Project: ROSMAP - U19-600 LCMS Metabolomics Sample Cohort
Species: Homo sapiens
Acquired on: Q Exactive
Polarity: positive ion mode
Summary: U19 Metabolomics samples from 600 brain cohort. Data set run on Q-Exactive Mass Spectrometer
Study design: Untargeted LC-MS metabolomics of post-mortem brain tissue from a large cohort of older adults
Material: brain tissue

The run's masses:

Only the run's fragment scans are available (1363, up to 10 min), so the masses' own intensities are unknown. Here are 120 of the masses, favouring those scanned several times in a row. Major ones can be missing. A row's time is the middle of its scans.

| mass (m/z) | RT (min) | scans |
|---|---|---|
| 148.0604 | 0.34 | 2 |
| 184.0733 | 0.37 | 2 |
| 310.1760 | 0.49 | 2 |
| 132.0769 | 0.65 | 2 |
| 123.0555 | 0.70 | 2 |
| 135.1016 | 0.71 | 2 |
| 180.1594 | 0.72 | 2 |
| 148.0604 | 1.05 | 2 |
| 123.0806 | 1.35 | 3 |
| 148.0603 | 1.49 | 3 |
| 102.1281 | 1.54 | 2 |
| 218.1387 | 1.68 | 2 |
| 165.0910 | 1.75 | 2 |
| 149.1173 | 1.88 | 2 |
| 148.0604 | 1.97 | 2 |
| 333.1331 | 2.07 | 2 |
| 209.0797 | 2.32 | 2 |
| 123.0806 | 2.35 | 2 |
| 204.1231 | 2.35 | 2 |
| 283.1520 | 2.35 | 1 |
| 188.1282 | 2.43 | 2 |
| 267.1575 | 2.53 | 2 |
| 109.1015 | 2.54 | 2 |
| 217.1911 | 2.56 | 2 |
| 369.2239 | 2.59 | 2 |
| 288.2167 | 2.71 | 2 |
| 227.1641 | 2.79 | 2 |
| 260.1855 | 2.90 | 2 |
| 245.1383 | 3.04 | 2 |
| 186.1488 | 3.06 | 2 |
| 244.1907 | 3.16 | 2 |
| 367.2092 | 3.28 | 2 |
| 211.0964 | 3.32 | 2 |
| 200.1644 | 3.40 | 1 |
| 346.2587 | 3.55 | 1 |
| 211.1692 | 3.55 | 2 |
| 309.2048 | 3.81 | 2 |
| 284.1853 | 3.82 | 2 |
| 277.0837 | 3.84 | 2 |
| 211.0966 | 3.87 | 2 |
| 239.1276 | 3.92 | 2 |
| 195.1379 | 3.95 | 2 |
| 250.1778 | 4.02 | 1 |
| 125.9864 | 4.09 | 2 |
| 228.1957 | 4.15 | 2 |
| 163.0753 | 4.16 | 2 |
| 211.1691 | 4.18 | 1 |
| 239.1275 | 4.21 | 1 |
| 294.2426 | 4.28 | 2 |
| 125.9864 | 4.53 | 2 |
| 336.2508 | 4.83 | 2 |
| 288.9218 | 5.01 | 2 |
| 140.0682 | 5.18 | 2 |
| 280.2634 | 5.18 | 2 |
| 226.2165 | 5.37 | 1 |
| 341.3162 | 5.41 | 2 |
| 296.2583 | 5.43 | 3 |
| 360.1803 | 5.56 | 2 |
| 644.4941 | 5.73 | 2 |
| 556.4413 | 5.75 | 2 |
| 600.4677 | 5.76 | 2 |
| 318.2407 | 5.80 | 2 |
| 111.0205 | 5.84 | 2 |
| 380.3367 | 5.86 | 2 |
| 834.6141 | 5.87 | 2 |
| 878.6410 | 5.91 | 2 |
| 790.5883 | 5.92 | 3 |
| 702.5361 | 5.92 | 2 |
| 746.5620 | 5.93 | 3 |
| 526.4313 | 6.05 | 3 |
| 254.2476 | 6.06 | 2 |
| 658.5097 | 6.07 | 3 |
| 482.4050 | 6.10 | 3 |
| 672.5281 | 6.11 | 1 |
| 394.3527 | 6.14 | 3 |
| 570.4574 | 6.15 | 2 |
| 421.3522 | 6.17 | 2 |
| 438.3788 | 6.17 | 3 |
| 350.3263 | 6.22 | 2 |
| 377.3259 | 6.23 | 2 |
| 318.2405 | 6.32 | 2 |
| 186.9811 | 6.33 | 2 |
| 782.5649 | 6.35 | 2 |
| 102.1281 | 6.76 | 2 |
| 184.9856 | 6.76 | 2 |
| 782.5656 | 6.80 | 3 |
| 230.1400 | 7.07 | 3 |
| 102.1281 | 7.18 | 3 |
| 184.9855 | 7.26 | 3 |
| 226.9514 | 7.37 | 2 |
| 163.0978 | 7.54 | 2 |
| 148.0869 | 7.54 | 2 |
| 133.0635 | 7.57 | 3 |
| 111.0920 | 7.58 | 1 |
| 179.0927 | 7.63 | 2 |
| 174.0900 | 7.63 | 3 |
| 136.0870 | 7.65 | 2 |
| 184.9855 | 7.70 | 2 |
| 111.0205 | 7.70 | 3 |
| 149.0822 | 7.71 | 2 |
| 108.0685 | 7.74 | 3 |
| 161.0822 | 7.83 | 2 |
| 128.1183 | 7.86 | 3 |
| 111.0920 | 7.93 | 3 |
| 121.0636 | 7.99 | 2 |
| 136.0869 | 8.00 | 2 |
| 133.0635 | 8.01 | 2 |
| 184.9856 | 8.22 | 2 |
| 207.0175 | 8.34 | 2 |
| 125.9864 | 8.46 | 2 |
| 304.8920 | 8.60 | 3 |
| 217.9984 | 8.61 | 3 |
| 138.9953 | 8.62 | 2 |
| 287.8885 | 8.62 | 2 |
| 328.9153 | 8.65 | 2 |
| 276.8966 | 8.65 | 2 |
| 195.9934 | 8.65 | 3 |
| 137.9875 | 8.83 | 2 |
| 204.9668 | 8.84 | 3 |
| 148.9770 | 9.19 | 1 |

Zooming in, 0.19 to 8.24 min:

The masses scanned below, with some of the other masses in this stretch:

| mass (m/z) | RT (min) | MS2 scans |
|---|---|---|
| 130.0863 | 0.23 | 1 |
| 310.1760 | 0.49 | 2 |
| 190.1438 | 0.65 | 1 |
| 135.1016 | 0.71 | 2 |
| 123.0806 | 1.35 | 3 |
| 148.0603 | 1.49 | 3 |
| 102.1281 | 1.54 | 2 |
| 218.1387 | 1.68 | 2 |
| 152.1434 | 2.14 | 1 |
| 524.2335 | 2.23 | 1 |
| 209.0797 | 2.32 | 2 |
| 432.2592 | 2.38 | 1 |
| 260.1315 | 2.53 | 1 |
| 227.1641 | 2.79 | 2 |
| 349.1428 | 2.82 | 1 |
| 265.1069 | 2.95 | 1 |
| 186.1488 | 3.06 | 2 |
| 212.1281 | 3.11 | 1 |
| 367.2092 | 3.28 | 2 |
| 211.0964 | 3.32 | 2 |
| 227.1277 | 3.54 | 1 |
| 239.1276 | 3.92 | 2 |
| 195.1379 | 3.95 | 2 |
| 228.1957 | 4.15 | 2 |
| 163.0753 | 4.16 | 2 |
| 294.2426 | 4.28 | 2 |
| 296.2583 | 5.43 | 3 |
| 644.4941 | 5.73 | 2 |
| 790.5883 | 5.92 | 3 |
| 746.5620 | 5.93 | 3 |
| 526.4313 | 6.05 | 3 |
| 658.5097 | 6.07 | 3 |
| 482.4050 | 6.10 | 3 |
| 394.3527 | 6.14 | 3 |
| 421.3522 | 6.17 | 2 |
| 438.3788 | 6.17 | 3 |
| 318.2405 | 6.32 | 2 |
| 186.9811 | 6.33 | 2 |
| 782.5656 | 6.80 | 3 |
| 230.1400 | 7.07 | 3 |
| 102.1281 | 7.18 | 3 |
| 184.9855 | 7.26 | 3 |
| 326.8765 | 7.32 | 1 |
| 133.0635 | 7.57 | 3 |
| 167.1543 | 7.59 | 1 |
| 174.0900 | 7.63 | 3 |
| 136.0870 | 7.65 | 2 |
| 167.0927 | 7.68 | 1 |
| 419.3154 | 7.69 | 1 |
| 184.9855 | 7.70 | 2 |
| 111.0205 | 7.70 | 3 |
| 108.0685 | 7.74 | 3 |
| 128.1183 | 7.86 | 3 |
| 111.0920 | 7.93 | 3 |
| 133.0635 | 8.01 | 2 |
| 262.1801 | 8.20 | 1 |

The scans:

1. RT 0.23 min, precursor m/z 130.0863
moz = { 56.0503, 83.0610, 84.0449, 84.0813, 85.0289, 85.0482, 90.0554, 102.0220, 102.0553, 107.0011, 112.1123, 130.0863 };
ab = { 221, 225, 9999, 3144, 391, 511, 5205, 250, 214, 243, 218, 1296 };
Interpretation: The ion is C6H12NO2+. Estimated probability 1.00. Likely class: Carboxylic acids and derivatives.
Fragment ions: m/z 84.0449 C4H6NO+ loss of C2H6O; m/z 84.0813 C5H10N+ loss of CH2O2; m/z 90.0554 C3H8NO2+ loss of C3H4; m/z 130.0863 C6H12NO2+ precursor

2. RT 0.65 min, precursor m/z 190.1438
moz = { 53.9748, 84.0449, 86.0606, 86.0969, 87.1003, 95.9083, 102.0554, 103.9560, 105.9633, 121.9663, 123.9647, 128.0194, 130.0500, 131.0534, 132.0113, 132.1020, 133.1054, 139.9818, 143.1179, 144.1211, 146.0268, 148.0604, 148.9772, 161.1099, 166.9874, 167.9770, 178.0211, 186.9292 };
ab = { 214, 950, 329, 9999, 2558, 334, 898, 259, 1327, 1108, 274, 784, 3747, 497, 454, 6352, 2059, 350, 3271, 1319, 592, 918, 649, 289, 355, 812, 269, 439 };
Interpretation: Ion C9H20NO3+, likely [M+H]+ of C9H19NO3; structure open. Estimated probability 0.92. Likely class: Carboxylic acids and derivatives.
Structure candidates for C9H19NO3 [M+H]+, most likely first: 20% CC(C)CC(NC(C)CO)C(=O)O; 14% CCC(C)C(NC(C)CO)C(=O)O; 66% not listed
Fragment ions: m/z 84.0449 C4H6NO+; m/z 86.0969 C5H12N+; m/z 102.0554 C4H8NO2+ loss of C5H12O; m/z 132.1020 C6H14NO2+ loss of C3H6O

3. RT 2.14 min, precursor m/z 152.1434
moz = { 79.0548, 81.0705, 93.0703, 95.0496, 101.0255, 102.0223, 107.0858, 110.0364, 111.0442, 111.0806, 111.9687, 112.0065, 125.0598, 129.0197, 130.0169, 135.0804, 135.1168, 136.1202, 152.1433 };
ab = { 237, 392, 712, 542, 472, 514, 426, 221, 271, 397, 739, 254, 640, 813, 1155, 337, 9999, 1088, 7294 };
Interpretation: The ion is C10H18N+. Estimated probability 1.00.
Fragment ions: m/z 93.0703 C7H9+ loss of C3H9N; m/z 107.0858 C8H11+ loss of C2H7N; m/z 135.1168 C10H15+ loss of NH3; m/z 152.1433 C10H18N+ precursor

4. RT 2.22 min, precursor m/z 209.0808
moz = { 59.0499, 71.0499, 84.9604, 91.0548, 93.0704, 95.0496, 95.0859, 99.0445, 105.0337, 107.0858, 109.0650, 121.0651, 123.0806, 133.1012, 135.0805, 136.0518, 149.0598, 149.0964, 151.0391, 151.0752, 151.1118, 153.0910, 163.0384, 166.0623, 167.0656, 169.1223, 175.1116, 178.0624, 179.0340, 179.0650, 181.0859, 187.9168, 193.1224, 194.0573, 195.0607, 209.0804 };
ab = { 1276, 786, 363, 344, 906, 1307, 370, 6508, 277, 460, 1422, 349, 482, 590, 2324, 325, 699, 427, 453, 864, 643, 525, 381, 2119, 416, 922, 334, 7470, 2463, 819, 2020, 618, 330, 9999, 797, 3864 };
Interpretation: The ion is C11H13O4+. Possibly formed in the source. Estimated probability 0.99.
Fragment ions: m/z 59.0499 C3H7O+; m/z 71.0499 C4H7O+; m/z 93.0704 C7H9+; m/z 95.0496 C6H7O+; m/z 99.0445 C5H7O2+; m/z 107.0858 C8H11+; m/z 109.0650 C7H9O+; m/z 123.0806 C8H11O+ loss of C3H2O3; m/z 135.0805 C9H11O+ loss of C2H2O3; m/z 149.0598 C9H9O2+ loss of C2H4O2; m/z 151.0391 C8H7O3+ loss of C3H6O; m/z 151.0752 C9H11O2+ loss of C2H2O2; m/z 153.0910 C9H13O2+ loss of C2O2; m/z 166.0623 C9H10O3+•; m/z 178.0624 C10H10O3+•; m/z 179.0340 C9H7O4+ loss of C2H6; m/z 181.0859 C10H13O3+ loss of CO; m/z 194.0573 C10H10O4+•; m/z 209.0804 C11H13O4+ precursor

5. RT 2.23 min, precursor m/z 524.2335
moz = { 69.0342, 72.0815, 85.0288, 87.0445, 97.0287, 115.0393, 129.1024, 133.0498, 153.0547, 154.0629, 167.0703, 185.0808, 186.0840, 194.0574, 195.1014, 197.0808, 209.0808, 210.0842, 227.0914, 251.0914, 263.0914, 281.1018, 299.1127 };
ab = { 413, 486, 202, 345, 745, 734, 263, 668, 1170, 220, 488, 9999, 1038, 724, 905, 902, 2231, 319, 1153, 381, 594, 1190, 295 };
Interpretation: Level 3: related to the [M+NH4]+ ion of Kelampayoside A, COc1cc(OC2OC(COC3OCC(O)(CO)C3O)C(O)C(O)C2O)cc(OC)c1OC, with +C2H4 (+28.0313 Da). That gives C22H34O13 ([M+NH4]+). The link is tentative.
Fragment ions: m/z 69.0342 C4H5O+; m/z 85.0288 C4H5O2+; m/z 87.0445 C4H7O2+; m/z 97.0287 C5H5O2+; m/z 115.0393 C5H7O3+; m/z 133.0498 C5H9O4+; m/z 153.0547 C8H9O3+; m/z 167.0703 C9H11O3+; m/z 185.0808 C9H13O4+; m/z 195.1014 C11H15O3+; m/z 197.0808 C10H13O4+; m/z 209.0808 C11H13O4+; m/z 227.0914 C11H15O5+; m/z 251.0914 C13H15O5+; m/z 263.0914 C14H15O5+; m/z 281.1018 C14H17O6+; m/z 299.1127 C14H19O7+

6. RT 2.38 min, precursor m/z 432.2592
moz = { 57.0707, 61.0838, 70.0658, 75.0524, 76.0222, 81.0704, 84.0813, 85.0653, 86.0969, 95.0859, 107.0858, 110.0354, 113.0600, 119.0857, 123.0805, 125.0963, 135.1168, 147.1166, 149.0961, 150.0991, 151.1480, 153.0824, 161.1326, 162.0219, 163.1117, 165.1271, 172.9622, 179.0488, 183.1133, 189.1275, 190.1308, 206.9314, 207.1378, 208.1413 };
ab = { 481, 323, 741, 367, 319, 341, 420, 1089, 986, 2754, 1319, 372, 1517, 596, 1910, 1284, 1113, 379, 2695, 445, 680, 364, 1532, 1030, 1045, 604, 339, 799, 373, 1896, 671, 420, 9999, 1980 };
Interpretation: Ion C21H38NO8+, likely [M+NH4]+ of C21H34O8; structure open. Estimated probability 0.90.
Fragment ions: m/z 57.0707 C4H9+; m/z 85.0653 C5H9O+; m/z 95.0859 C7H11+; m/z 107.0858 C8H11+; m/z 113.0600 C6H9O2+; m/z 119.0857 C9H11+; m/z 123.0805 C8H11O+; m/z 125.0963 C8H13O+; m/z 135.1168 C10H15+; m/z 149.0961 C10H13O+; m/z 151.1480 C11H19+; m/z 161.1326 C12H17+; m/z 163.1117 C11H15O+; m/z 165.1271 C11H17O+; m/z 179.0488 C13H7O+; m/z 189.1275 C13H17O+; m/z 207.1378 C13H19O2+

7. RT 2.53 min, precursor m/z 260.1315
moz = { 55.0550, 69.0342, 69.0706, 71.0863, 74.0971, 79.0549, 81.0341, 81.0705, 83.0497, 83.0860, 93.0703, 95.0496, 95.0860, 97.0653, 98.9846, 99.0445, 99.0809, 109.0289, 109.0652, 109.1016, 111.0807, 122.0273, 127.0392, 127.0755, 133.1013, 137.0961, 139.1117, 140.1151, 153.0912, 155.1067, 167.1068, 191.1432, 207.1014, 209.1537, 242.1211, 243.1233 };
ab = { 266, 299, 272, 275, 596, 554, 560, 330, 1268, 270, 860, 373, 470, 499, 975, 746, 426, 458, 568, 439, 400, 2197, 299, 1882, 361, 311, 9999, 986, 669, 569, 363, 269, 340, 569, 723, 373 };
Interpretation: Ion C12H22NO3S+, likely [M+H]+ of C12H21NO3S; structure open. Estimated probability 0.79. Likely class: Carboxylic acids and derivatives.
Fragment ions: m/z 74.0971 C4H12N+; m/z 79.0549 C6H7+; m/z 81.0341 C5H5O+; m/z 83.0497 C5H7O+; m/z 93.0703 C7H9+; m/z 95.0860 C7H11+; m/z 97.0653 C6H9O+; m/z 99.0445 C5H7O2+; m/z 99.0809 C6H11O+; m/z 109.0289 C6H5O2+; m/z 109.0652 C7H9O+; m/z 109.1016 C8H13+; m/z 122.0273 C3H8NO2S+; m/z 127.0755 C7H11O2+; m/z 139.1117 C9H15O+; m/z 153.0912 C9H13O2+; m/z 155.1067 C9H15O2+; m/z 242.1211 C12H20NO2S+ loss of H2O

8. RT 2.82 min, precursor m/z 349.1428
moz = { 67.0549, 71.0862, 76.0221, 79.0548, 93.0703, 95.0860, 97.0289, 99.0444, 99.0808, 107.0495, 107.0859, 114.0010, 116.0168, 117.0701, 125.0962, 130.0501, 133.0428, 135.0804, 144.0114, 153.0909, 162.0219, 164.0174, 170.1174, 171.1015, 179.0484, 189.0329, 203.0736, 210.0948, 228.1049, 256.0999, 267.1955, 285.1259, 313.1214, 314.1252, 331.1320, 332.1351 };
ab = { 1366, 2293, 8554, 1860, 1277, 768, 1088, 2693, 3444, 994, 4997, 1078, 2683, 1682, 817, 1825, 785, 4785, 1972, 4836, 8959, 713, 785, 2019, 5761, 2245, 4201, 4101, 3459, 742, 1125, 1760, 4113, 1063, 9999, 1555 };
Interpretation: Ion C14H25N2O6S+, likely [M+H]+ of C14H24N2O6S; structure open. Estimated probability 0.89. Likely class: Carboxylic acids and derivatives.
Structure candidates for C14H24N2O6S [M+H]+, most likely first: 10% CCCCCC(=O)C(CC(=O)O)SCC(N)C(=O)NCC(=O)O (in silico); 90% not listed
Fragment ions: m/z 67.0549 C5H7+; m/z 71.0862 C5H11+; m/z 76.0221 C2H6NS+; m/z 79.0548 C6H7+; m/z 93.0703 C7H9+; m/z 95.0860 C7H11+; m/z 97.0289 C5H5O2+; m/z 99.0444 C5H7O2+; m/z 99.0808 C6H11O+; m/z 107.0495 C7H7O+; m/z 107.0859 C8H11+; m/z 114.0010 C4H4NOS+; m/z 116.0168 C4H6NOS+; m/z 117.0701 C9H9+; m/z 125.0962 C8H13O+; m/z 130.0501 C5H8NO3+; m/z 133.0428 C4H9N2OS+; m/z 135.0804 C9H11O+; m/z 144.0114 C5H6NO2S+; m/z 153.0909 C9H13O2+; m/z 162.0219 C5H8NO3S+; m/z 164.0174 C8H6NOS+; m/z 170.1174 C9H16NO2+; m/z 171.1015 C9H15O3+; m/z 179.0484 C5H11N2O3S+; m/z 203.0736 C9H15O3S+; m/z 210.0948 C11H16NOS+; m/z 228.1049 C11H18NO2S+; m/z 256.0999 C12H18NO3S+ loss of C2H7NO3; m/z 313.1214 C14H21N2O4S+ loss of 2 H2O; m/z 331.1320 C14H23N2O5S+ loss of H2O

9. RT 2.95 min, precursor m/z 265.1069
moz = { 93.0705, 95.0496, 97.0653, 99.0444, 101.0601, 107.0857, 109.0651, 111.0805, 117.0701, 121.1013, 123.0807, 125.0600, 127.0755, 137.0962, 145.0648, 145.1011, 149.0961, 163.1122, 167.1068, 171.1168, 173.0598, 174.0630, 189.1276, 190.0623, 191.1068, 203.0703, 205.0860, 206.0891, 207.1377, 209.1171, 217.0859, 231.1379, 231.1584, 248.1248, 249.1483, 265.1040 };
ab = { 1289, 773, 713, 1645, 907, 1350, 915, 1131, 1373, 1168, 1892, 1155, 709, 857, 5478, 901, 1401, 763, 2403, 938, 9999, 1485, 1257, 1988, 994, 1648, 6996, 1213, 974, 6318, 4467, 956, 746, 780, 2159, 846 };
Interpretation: The ion is C14H17O5+. Estimated probability 0.98.
Fragment ions: m/z 93.0705 C7H9+; m/z 95.0496 C6H7O+; m/z 97.0653 C6H9O+; m/z 99.0444 C5H7O2+; m/z 101.0601 C5H9O2+; m/z 107.0857 C8H11+; m/z 109.0651 C7H9O+; m/z 111.0805 C7H11O+; m/z 117.0701 C9H9+; m/z 121.1013 C9H13+; m/z 123.0807 C8H11O+; m/z 125.0600 C7H9O2+; m/z 127.0755 C7H11O2+; m/z 137.0962 C9H13O+; m/z 145.0648 C10H9O+; m/z 145.1011 C11H13+; m/z 149.0961 C10H13O+; m/z 163.1122 C11H15O+; m/z 167.1068 C10H15O2+ loss of C4H2O3; m/z 173.0598 C11H9O2+ loss of C3H8O3; m/z 190.0623 C11H10O3+•; m/z 191.1068 C12H15O2+ loss of C2H2O3; m/z 203.0703 C12H11O3+ loss of C2H6O2; m/z 205.0860 C12H13O3+ loss of C2H4O2; m/z 209.1171 C12H17O3+ loss of C2O2; m/z 217.0859 C13H13O3+ loss of CH4O2

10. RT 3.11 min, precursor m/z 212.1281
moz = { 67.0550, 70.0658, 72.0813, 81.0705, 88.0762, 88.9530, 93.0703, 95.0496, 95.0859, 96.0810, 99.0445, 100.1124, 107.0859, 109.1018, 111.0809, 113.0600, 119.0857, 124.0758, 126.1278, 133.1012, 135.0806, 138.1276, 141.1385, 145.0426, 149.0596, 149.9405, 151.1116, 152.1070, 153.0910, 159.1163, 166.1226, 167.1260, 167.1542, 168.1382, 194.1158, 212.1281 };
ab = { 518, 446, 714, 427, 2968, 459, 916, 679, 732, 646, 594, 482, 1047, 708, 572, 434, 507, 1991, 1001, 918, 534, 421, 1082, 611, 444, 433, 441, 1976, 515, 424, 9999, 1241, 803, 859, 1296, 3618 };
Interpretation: Ion C11H18NO3+, likely [M+H]+ of C11H17NO3; structure open. Estimated probability 0.82.
Structure candidates for C11H17NO3 [M+H]+, most likely first: 6% C#CCCCC(=O)NC(C(=O)O)C(C)C (in silico); 4% 2-[[(2E,4E)-hexa-2,4-dienoyl]amino]pentanoic acid, CC=CC=CC(=O)NC(CCC)C(=O)O; 90% not listed
Fragment ions: m/z 67.0550 C5H7+; m/z 70.0658 C4H8N+; m/z 72.0813 C4H10N+; m/z 81.0705 C6H9+; m/z 88.0762 C4H10NO+; m/z 93.0703 C7H9+; m/z 95.0496 C6H7O+; m/z 95.0859 C7H11+; m/z 96.0810 C6H10N+; m/z 99.0445 C5H7O2+; m/z 100.1124 C6H14N+; m/z 107.0859 C8H11+; m/z 109.1018 C8H13+; m/z 111.0809 C7H11O+; m/z 113.0600 C6H9O2+ loss of C5H9NO; m/z 119.0857 C9H11+ loss of C2H7NO3; m/z 124.0758 C7H10NO+ loss of C4H8O2; m/z 126.1278 C8H16N+ loss of C3H2O3; m/z 133.1012 C10H13+ loss of CH5NO3; m/z 135.0806 C9H11O+ loss of C2H7NO2; m/z 138.1276 C9H16N+ loss of C2H2O3; m/z 149.0596 C9H9O2+; m/z 151.1116 C10H15O+ loss of CH3NO2; m/z 152.1070 C9H14NO+ loss of C2H4O2; m/z 153.0910 C9H13O2+ loss of C2H5NO; m/z 166.1226 C10H16NO+ loss of CH2O2; m/z 168.1382 C10H18NO+ loss of CO2; m/z 212.1281 C11H18NO3+ precursor

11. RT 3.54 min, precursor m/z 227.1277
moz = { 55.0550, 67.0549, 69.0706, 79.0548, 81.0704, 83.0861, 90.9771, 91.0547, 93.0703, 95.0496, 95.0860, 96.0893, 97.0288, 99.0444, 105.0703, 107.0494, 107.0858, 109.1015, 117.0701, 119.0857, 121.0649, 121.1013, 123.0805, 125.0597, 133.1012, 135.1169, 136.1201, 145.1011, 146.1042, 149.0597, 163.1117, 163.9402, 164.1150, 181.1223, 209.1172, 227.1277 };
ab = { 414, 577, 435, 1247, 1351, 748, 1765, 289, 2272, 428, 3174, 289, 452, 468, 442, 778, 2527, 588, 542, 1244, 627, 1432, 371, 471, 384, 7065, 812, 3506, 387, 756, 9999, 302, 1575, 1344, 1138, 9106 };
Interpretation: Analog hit: Dihydroactinidiolide | CC1(C)CCCC2(C)OC(=O)C=C12 | [M+H]+ | delta +46.0055 | +CH2O2. So [M+H]+ of C12H18O4. The scaffold is a hypothesis.
Fragment ions: m/z 55.0550 C4H7+; m/z 67.0549 C5H7+; m/z 69.0706 C5H9+; m/z 79.0548 C6H7+; m/z 81.0704 C6H9+; m/z 91.0547 C7H7+; m/z 93.0703 C7H9+; m/z 95.0496 C6H7O+; m/z 95.0860 C7H11+; m/z 99.0444 C5H7O2+; m/z 105.0703 C8H9+; m/z 107.0494 C7H7O+; m/z 107.0858 C8H11+; m/z 109.1015 C8H13+; m/z 117.0701 C9H9+; m/z 119.0857 C9H11+; m/z 121.0649 C8H9O+; m/z 121.1013 C9H13+; m/z 123.0805 C8H11O+; m/z 125.0597 C7H9O2+; m/z 135.1169 C10H15+ loss of C2H4O4; m/z 145.1011 C11H13+; m/z 149.0597 C9H9O2+; m/z 163.1117 C11H15O+ loss of CH2O2 + H2O; m/z 181.1223 C11H17O2+ loss of CH2O2; m/z 209.1172 C12H17O3+ loss of H2O; m/z 227.1277 C12H19O4+ precursor

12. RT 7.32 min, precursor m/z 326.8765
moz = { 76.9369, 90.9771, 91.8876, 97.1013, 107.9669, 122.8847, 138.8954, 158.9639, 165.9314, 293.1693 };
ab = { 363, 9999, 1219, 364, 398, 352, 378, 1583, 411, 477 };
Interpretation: Reads as inorganic or metal-containing ion. Estimated probability 0.80.

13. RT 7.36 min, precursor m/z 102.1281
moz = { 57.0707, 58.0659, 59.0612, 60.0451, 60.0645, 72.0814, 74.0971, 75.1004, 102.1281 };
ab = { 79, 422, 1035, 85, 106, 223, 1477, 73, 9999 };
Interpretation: Tentatively Triethylamine, CCN(CC)CC (C6H15N, [M+H]+). Estimated probability 0.58. Likely class: Organonitrogen compounds.
Structure candidates for C6H15N [M+H]+, most likely first: 58% Triethylamine, CCN(CC)CC; 4% N,N-dimethylbutylamine, CCCCN(C)C; 3% hexylamine, CCCCCCN; 35% not listed
Fragment ions: m/z 57.0707 C4H9+ loss of C2H7N; m/z 58.0659 C3H8N+ loss of C3H8; m/z 72.0814 C4H10N+ loss of C2H6; m/z 74.0971 C4H12N+ loss of C2H4; m/z 102.1281 C6H16N+ precursor

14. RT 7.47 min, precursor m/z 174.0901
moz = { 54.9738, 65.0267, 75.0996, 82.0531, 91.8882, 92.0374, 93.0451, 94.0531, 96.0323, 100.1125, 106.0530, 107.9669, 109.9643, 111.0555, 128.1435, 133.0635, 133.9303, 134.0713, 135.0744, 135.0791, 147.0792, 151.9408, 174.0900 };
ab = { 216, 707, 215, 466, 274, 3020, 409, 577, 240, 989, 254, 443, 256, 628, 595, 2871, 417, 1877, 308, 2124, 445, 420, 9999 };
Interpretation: Losses from the precursor: HCN to 147.0792. By mass alone: 134.0713 C7H8N3+.

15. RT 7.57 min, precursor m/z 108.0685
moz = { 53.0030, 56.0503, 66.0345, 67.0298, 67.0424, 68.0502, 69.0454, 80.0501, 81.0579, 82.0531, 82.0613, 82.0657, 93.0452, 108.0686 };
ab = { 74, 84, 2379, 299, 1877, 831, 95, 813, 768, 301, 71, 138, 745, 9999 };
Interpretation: Losses from the precursor: HCN to 81.0579. By mass alone: 93.0452 C5H5N2+, 80.0501 C5H6N+.

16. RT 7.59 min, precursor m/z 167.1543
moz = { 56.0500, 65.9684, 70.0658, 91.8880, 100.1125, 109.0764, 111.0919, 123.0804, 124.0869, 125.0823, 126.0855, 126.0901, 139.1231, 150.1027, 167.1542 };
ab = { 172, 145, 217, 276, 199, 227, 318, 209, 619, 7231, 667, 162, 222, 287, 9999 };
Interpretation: Tentative composition C10H19N2+. This scan alone may not settle the call.

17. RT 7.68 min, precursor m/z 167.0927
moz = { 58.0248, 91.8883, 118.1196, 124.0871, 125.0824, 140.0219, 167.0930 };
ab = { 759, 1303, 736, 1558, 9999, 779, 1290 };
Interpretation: Ion C7H11N4O+, likely [M+H]+ of C7H10N4O; structure open. Estimated probability 0.81.
Structure candidates for C7H10N4O [M+H]+, most likely first: 7% N-(2-amino-6-methylpyrimidin-4-yl)acetamide, CC(=O)Nc1cc(C)nc(N)n1; 3% CC(=O)Nc1nnc(C)c(C)n1 (in silico); 90% not listed
Fragment ions: m/z 124.0871 C6H10N3+ loss of HNCO; m/z 125.0824 C5H9N4+ loss of C2H2O; m/z 167.0930 C7H11N4O+ precursor

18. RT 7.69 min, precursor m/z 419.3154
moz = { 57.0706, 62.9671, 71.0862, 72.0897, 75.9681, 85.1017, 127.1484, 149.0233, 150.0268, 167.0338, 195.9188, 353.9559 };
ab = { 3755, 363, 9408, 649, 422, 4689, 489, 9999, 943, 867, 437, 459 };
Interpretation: By mass alone: 149.0233 C8H5O3+, 85.1017 C6H13+. Often a marker: 149.0233 (phthalate); isomers are possible.

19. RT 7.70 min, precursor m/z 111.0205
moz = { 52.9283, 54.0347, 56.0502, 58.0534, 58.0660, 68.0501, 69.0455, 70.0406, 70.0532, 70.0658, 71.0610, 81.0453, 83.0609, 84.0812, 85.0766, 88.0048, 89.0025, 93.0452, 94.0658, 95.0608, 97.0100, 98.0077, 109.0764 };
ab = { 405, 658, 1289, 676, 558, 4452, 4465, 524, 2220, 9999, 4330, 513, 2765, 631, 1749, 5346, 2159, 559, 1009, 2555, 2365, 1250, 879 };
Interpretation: No annotation.

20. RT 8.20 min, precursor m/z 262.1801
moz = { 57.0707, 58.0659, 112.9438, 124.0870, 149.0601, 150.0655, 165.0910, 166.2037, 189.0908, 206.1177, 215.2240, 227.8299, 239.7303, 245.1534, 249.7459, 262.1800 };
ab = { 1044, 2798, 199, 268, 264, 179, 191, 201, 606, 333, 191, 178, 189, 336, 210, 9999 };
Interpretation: The ion is C16H24NO2+. Estimated probability 1.00.
Fragment ions: m/z 57.0707 C4H9+; m/z 58.0659 C3H8N+; m/z 149.0601 C9H9O2+; m/z 165.0910 C10H13O2+ loss of C6H11N; m/z 189.0908 C12H13O2+ loss of C4H11N; m/z 206.1177 C12H16NO2+ loss of C4H8; m/z 245.1534 C16H21O2+ loss of NH3; m/z 262.1800 C16H24NO2+ precursor

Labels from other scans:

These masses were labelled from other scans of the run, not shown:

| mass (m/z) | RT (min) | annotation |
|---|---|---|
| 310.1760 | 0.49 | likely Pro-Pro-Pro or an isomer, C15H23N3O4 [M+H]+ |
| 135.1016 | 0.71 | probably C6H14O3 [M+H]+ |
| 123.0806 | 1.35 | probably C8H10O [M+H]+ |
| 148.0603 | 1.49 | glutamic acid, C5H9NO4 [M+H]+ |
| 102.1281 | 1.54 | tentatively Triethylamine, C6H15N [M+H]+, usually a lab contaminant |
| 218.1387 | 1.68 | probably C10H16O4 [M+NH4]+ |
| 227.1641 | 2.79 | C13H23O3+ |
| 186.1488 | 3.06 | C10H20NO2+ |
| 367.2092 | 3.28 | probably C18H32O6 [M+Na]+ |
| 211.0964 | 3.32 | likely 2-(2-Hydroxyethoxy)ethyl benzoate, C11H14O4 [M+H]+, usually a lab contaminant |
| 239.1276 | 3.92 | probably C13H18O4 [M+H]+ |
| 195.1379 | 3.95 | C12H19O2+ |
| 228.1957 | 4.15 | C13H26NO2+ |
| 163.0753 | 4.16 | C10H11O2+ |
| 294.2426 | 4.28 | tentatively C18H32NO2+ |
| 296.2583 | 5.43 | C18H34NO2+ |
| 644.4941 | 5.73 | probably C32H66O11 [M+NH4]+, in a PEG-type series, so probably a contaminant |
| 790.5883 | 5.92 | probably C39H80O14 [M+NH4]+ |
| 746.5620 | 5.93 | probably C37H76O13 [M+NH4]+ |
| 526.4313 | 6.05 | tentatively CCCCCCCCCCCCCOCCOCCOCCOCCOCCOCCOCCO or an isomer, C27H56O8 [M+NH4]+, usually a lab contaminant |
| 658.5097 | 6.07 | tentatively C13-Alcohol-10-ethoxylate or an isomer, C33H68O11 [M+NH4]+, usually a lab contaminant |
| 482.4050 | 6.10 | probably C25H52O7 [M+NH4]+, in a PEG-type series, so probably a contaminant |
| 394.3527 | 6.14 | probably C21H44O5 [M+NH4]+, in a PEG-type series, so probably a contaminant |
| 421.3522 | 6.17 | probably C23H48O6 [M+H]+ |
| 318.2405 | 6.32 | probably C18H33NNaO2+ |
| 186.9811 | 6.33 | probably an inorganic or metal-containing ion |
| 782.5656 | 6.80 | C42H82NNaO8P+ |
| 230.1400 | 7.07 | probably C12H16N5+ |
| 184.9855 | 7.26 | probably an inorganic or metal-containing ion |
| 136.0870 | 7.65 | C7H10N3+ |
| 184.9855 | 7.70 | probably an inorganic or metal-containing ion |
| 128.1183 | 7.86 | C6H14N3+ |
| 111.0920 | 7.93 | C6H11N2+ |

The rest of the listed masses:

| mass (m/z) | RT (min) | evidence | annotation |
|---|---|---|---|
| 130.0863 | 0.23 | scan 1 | C6H12NO2+ |
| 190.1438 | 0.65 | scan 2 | probably C9H19NO3 [M+H]+ |
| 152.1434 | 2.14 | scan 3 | C10H18N+ |
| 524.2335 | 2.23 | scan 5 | probably C22H34O13 [M+NH4]+ |
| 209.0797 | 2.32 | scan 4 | C11H13O4+ |
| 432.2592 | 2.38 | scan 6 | probably C21H34O8 [M+NH4]+ |
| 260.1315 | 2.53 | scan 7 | probably C12H21NO3S [M+H]+ |
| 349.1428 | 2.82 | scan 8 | probably C14H24N2O6S [M+H]+ |
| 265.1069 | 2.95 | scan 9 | C14H17O5+ |
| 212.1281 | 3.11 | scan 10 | probably C11H17NO3 [M+H]+ |
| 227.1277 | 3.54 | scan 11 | probably C12H18O4 [M+H]+ |
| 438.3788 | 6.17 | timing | probably [M+NH4]+ of the molecule that gives 421.3522 (C23H48O6) |
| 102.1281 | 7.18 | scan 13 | tentatively Triethylamine, C6H15N [M+H]+, usually a lab contaminant |
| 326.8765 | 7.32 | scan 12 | probably an inorganic or metal-containing ion |
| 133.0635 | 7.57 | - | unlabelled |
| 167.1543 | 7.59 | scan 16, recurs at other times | tentatively C10H19N2+ (perhaps background, or a peak's tail) |
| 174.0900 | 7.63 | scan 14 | unlabelled |
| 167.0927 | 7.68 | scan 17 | probably C7H10N4O [M+H]+ |
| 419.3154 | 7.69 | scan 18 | unlabelled |
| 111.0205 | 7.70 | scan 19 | unlabelled |
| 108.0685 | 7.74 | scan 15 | unlabelled |
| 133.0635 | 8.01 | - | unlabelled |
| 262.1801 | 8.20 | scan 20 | C16H24NO2+ |

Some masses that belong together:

- At 6.17 min, 2 masses probably come from one molecule, C23H48O6: 421.3522 [M+H]+ and 438.3788 [M+NH4]+.